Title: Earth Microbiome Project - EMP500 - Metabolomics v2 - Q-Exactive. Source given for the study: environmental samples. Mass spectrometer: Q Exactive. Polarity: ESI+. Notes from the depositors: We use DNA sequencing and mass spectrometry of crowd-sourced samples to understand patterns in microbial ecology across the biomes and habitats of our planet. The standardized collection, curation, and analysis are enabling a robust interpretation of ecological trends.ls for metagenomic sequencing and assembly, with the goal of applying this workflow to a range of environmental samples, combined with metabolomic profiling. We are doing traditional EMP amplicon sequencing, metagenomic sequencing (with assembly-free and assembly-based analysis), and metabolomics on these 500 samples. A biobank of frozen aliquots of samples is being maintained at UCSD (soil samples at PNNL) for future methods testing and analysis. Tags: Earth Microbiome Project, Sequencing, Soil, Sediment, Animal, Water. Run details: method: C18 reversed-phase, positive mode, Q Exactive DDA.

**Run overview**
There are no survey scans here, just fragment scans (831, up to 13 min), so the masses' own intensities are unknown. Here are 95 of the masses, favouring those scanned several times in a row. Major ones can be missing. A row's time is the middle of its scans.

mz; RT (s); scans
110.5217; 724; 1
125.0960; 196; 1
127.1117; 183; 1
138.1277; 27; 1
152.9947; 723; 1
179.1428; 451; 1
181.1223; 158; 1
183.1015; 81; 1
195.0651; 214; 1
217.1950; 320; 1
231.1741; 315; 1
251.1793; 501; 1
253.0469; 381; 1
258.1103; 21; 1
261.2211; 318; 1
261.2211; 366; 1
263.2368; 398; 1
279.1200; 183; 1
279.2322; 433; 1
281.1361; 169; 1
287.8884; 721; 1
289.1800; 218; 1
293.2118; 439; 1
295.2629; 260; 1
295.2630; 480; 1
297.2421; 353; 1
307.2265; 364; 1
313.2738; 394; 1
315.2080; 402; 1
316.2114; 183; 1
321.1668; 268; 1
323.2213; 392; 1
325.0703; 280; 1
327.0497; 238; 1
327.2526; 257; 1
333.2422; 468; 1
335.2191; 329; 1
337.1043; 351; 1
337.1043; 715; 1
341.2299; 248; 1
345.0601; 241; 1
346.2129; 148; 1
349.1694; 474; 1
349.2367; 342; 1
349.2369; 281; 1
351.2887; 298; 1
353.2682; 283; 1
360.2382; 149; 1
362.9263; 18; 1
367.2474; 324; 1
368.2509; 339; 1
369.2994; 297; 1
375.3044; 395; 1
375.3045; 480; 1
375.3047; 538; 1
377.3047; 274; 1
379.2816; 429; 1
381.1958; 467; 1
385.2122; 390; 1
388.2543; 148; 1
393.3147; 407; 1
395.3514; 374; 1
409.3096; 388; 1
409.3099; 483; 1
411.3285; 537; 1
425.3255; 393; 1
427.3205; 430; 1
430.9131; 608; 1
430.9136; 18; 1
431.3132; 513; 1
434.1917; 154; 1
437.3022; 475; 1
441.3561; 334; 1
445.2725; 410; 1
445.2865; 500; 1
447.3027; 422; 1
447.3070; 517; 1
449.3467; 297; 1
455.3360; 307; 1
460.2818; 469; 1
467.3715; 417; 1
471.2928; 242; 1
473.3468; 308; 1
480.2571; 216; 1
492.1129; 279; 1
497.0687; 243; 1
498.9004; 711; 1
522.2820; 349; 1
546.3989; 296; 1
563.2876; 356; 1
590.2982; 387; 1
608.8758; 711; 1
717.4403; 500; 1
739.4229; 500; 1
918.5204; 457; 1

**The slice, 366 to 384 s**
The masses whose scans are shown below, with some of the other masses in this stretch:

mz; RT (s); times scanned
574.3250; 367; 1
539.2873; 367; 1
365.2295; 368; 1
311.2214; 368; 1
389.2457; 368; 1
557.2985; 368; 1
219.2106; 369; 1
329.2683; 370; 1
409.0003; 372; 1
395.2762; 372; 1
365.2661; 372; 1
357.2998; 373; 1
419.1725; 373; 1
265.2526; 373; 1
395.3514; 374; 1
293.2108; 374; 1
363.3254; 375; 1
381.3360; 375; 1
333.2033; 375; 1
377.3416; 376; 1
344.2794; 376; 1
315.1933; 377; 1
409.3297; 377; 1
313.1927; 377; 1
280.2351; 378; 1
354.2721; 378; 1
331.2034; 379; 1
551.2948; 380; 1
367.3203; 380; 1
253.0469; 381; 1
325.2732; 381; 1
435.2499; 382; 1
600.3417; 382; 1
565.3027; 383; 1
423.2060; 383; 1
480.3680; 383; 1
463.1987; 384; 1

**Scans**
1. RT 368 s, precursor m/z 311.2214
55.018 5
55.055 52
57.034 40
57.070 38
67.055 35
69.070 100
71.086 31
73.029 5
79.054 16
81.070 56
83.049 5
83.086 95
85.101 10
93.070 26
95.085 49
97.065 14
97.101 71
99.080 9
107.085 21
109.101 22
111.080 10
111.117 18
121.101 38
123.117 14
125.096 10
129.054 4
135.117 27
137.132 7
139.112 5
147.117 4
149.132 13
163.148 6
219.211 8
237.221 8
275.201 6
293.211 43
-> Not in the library, but it fragments like FA 18:2;O offset by +13.9793 = +O -H2. Formula C18H30O4, [M+H]+. Most simply CH2 oxidized to a carbonyl, position undetermined. The scaffold is a hypothesis.

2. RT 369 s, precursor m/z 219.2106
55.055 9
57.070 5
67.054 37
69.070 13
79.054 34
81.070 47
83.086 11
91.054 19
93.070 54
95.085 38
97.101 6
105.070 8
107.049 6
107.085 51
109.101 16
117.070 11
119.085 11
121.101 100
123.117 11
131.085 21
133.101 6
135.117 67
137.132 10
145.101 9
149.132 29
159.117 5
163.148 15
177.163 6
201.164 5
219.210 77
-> Ion formula C16H27+; adduct and structure open. Possibly formed in the source.

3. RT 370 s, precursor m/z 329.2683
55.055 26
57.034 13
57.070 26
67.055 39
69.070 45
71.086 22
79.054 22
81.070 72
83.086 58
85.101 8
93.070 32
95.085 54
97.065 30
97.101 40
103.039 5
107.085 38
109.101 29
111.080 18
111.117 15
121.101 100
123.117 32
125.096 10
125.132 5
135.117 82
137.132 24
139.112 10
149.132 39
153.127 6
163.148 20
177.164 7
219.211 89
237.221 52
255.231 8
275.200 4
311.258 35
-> Assigned product ions: 219.211 C16H27+, 81.070 C6H9+. Ion C19H37O4+, likely [M+H]+ of C19H36O4; structure open.

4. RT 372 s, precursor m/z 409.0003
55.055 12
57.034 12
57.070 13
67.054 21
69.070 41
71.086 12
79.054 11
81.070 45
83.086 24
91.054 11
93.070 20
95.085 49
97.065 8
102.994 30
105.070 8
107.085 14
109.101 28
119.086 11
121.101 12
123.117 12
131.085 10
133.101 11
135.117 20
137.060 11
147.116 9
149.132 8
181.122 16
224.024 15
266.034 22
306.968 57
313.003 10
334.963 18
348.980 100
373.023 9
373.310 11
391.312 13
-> Tentative formulas, best first: C14H16ClO8P2+ 0.32. Neutral losses: C2H4O2 to 348.980. Small ions: 109.101 C8H13+, 95.085 C7H11+, 83.086 C6H11+, 81.070 C6H9+, 69.070 C5H9+.

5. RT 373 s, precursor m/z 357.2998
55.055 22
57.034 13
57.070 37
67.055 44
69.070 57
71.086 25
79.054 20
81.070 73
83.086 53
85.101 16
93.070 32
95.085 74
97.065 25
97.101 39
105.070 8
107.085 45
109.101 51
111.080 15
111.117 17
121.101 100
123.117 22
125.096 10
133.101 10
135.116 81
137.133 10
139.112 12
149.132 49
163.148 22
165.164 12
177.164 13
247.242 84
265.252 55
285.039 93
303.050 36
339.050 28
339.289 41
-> Peaks explained: 265.252 C18H33O+, 247.242 C18H31+, 95.085 C7H11+, 83.086 C6H11+, 81.070 C6H9+, 69.070 C5H9+. Lipid MG 18:1 (C21H40O4, [M+H]+); chains and positions are not fixed.

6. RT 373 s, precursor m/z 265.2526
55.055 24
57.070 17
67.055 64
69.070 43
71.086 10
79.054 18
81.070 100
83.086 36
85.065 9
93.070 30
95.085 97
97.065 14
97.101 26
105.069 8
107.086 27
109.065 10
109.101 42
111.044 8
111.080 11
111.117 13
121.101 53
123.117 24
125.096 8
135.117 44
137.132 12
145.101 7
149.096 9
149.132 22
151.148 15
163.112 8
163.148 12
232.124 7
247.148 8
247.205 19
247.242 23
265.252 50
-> Fragments: 95.085 C7H11+, 81.070 C6H9+, 67.055 C5H7+. Ion formula C18H33O+; adduct and structure open.

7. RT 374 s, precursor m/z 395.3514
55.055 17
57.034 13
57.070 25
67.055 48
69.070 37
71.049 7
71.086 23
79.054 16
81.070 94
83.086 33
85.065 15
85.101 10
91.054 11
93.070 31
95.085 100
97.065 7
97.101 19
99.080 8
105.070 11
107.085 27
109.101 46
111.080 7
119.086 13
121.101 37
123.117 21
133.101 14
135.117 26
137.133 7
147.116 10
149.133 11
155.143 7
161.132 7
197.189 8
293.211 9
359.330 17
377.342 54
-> Peaks explained: 95.085 C7H11+, 81.070 C6H9+. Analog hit: FA 22:1 | [M+H]+ | delta +56.0262 | +C3H4O. So [M+H]+ of C25H46O3. Treat the relationship as a lead only.

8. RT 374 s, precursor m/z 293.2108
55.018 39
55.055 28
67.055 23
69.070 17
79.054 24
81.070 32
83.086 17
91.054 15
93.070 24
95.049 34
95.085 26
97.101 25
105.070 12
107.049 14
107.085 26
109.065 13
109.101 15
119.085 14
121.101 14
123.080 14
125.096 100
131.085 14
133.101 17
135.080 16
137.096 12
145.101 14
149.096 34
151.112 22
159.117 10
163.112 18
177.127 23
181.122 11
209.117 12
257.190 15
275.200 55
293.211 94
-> Assigned product ions: 275.200 C18H27O2+, 125.096 C8H13O+. Ion formula C18H29O3+; adduct and structure open.

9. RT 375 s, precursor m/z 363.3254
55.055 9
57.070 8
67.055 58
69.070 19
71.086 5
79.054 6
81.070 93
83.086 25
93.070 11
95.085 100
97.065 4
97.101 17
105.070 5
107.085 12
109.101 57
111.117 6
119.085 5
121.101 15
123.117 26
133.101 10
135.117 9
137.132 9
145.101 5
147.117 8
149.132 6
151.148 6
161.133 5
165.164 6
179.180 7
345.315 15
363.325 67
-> Ion formula C24H43O2+; adduct and structure open.

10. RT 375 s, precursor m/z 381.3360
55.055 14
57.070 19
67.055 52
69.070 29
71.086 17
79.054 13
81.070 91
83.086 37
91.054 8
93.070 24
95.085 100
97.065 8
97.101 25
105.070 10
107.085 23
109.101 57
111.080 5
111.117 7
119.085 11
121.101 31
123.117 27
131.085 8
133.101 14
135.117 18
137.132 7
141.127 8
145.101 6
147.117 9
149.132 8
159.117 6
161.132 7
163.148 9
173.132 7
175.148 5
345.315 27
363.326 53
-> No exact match. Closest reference: FA 18:1;O2 ([M+H-H2O]+ 297.2424), shifted by +84.0939 (+C6H12). Ion formula C24H45O3+. Suggests C6H12 more (longer chain). The scaffold is a hypothesis.

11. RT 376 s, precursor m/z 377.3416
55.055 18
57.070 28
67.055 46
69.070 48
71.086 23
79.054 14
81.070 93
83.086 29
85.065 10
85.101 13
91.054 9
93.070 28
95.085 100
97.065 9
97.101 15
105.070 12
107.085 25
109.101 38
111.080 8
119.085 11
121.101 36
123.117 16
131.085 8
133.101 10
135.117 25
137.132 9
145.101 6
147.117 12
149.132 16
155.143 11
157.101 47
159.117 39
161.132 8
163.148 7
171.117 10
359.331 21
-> Elutes with scan 7, and together they fit one molecule, C25H46O3, as [M+H]+ there and [M+H-H2O]+ here. That would make the ion C25H45O2+.

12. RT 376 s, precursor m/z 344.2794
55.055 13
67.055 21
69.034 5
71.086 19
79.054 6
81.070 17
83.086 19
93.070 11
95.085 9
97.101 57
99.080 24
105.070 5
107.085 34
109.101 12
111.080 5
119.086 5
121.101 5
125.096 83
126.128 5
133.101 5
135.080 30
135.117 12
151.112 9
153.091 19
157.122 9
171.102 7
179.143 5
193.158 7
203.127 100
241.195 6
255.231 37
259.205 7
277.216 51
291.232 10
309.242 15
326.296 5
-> Ion formula C19H38NO4+; adduct and structure open. Likely class: Fatty Acyls.

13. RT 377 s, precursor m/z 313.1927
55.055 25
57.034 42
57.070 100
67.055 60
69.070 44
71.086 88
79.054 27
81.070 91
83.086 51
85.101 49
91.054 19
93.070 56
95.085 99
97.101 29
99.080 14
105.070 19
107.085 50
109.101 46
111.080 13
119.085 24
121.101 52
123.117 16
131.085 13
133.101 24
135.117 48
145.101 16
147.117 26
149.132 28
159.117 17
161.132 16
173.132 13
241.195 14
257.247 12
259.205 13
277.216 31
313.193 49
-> Formula only (level 4): ion C18H30ClO2+; adduct uncertain.

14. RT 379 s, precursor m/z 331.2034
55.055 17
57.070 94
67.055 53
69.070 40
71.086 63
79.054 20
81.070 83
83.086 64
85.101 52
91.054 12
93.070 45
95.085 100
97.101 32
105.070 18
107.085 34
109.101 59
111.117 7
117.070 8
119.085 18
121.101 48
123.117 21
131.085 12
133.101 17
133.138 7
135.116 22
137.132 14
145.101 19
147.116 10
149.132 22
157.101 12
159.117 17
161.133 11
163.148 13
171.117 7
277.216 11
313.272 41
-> A weak lead: FA 18:3 methyl ester, C19H32O2, [M+K]+. Another ion of the same compound would help confirm this.

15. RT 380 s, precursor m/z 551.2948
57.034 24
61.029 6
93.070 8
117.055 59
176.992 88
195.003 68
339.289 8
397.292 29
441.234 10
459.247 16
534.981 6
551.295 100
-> Small ions: 117.055 C5H9O3+, 93.070 C7H9+, 61.029 C2H5O2+, 57.034 C3H5O+.

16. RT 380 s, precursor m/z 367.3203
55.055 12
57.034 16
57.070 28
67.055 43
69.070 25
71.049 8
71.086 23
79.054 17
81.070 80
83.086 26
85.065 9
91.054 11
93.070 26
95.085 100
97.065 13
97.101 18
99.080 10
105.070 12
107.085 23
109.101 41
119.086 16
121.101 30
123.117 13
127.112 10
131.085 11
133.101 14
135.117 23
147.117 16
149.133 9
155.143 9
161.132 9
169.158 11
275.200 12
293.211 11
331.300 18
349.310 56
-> Peaks explained: 349.310 C23H41O2+, 95.085 C7H11+, 81.070 C6H9+, 67.055 C5H7+. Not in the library, but it fragments like FA 20:2 offset by +58.0419 = +C3H6O. Likely C23H42O3, observed as [M+H]+. Treat the relationship as a lead only.

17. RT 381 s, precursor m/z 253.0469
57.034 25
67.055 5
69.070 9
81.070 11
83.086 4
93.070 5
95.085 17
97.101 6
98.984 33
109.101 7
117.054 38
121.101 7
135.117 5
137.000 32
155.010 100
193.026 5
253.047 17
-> Tentative formulas, best first: C8H14O7P+ 0.57; C13H10NaO4+ 0.14. Top candidate: [M+H]+ of C8H13O7P. Small ions: 117.054 C5H9O3+, 95.085 C7H11+, 81.070 C6H9+, 69.070 C5H9+, 57.034 C3H5O+.

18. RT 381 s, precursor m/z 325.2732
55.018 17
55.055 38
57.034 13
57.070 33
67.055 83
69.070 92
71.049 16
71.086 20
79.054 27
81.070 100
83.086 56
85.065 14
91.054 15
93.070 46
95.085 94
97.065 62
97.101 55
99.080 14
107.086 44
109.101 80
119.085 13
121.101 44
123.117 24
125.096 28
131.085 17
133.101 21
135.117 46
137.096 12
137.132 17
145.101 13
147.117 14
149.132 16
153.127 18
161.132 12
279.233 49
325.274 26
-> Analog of FA 18:2;O; mass difference +28.0313, +C2H4. Likely C20H36O3, observed as [M+H]+. Suggests C2H4 more (chain two carbons longer, or two methyls).

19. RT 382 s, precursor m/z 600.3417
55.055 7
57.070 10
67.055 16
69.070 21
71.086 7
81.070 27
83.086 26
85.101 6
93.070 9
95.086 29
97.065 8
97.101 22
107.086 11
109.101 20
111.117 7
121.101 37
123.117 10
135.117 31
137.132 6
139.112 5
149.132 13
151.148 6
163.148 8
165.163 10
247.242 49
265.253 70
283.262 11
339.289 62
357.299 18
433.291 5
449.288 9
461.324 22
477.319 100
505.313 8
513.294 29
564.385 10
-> Fragment formulas: 339.289 C21H39O3+, 265.253 C18H33O+, 247.242 C18H31+, 95.086 C7H11+. Ion formula C27H54NO11S+; adduct and structure open.

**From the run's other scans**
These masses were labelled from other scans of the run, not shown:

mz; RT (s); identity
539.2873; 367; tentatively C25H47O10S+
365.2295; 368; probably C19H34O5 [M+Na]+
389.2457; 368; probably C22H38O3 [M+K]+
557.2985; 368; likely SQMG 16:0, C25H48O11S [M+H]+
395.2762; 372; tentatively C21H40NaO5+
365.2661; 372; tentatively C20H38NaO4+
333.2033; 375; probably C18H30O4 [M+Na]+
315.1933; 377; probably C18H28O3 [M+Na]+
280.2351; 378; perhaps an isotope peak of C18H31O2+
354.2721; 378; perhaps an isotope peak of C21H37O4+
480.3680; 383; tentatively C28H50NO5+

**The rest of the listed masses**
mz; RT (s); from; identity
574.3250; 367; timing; probably [M+NH4]+ of the molecule that gives 557.2985 (likely SQMG 16:0)
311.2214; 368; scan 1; probably C18H30O4 [M+H]+
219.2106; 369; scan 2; C16H27+
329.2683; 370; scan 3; probably C19H36O4 [M+H]+
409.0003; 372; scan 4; unknown
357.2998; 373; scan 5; MG 18:1, C21H40O4 [M+H]+
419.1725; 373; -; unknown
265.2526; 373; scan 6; C18H33O+
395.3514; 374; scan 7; probably C25H46O3 [M+H]+
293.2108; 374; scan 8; C18H29O3+
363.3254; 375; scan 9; C24H43O2+
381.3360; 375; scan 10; C24H45O3+
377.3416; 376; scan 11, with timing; probably [M+H-H2O]+ of the molecule that gives 395.3514 (C25H46O3)
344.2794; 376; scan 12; C19H38NO4+
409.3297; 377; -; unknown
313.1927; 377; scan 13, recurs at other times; C18H30ClO2+ (perhaps background, or a peak's tail)
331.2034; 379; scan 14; tentatively FA 18:3 methyl ester, C19H32O2 [M+K]+
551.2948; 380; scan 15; unknown
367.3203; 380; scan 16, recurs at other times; probably C23H42O3 [M+H]+ (perhaps background, or a peak's tail)
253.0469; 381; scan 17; unknown
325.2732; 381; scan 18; probably C20H36O3 [M+H]+
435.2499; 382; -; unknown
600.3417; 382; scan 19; C27H54NO11S+
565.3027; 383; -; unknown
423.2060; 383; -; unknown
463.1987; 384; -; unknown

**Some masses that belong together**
- At 368 s, 2 masses probably come from one molecule, likely SQMG 16:0 (C25H48O11S): 557.2985 [M+H]+ and 574.3250 [M+NH4]+.
- At 374 s, 2 masses probably come from one molecule, C25H46O3: 395.3514 [M+H]+ and 377.3416 [M+H-H2O]+.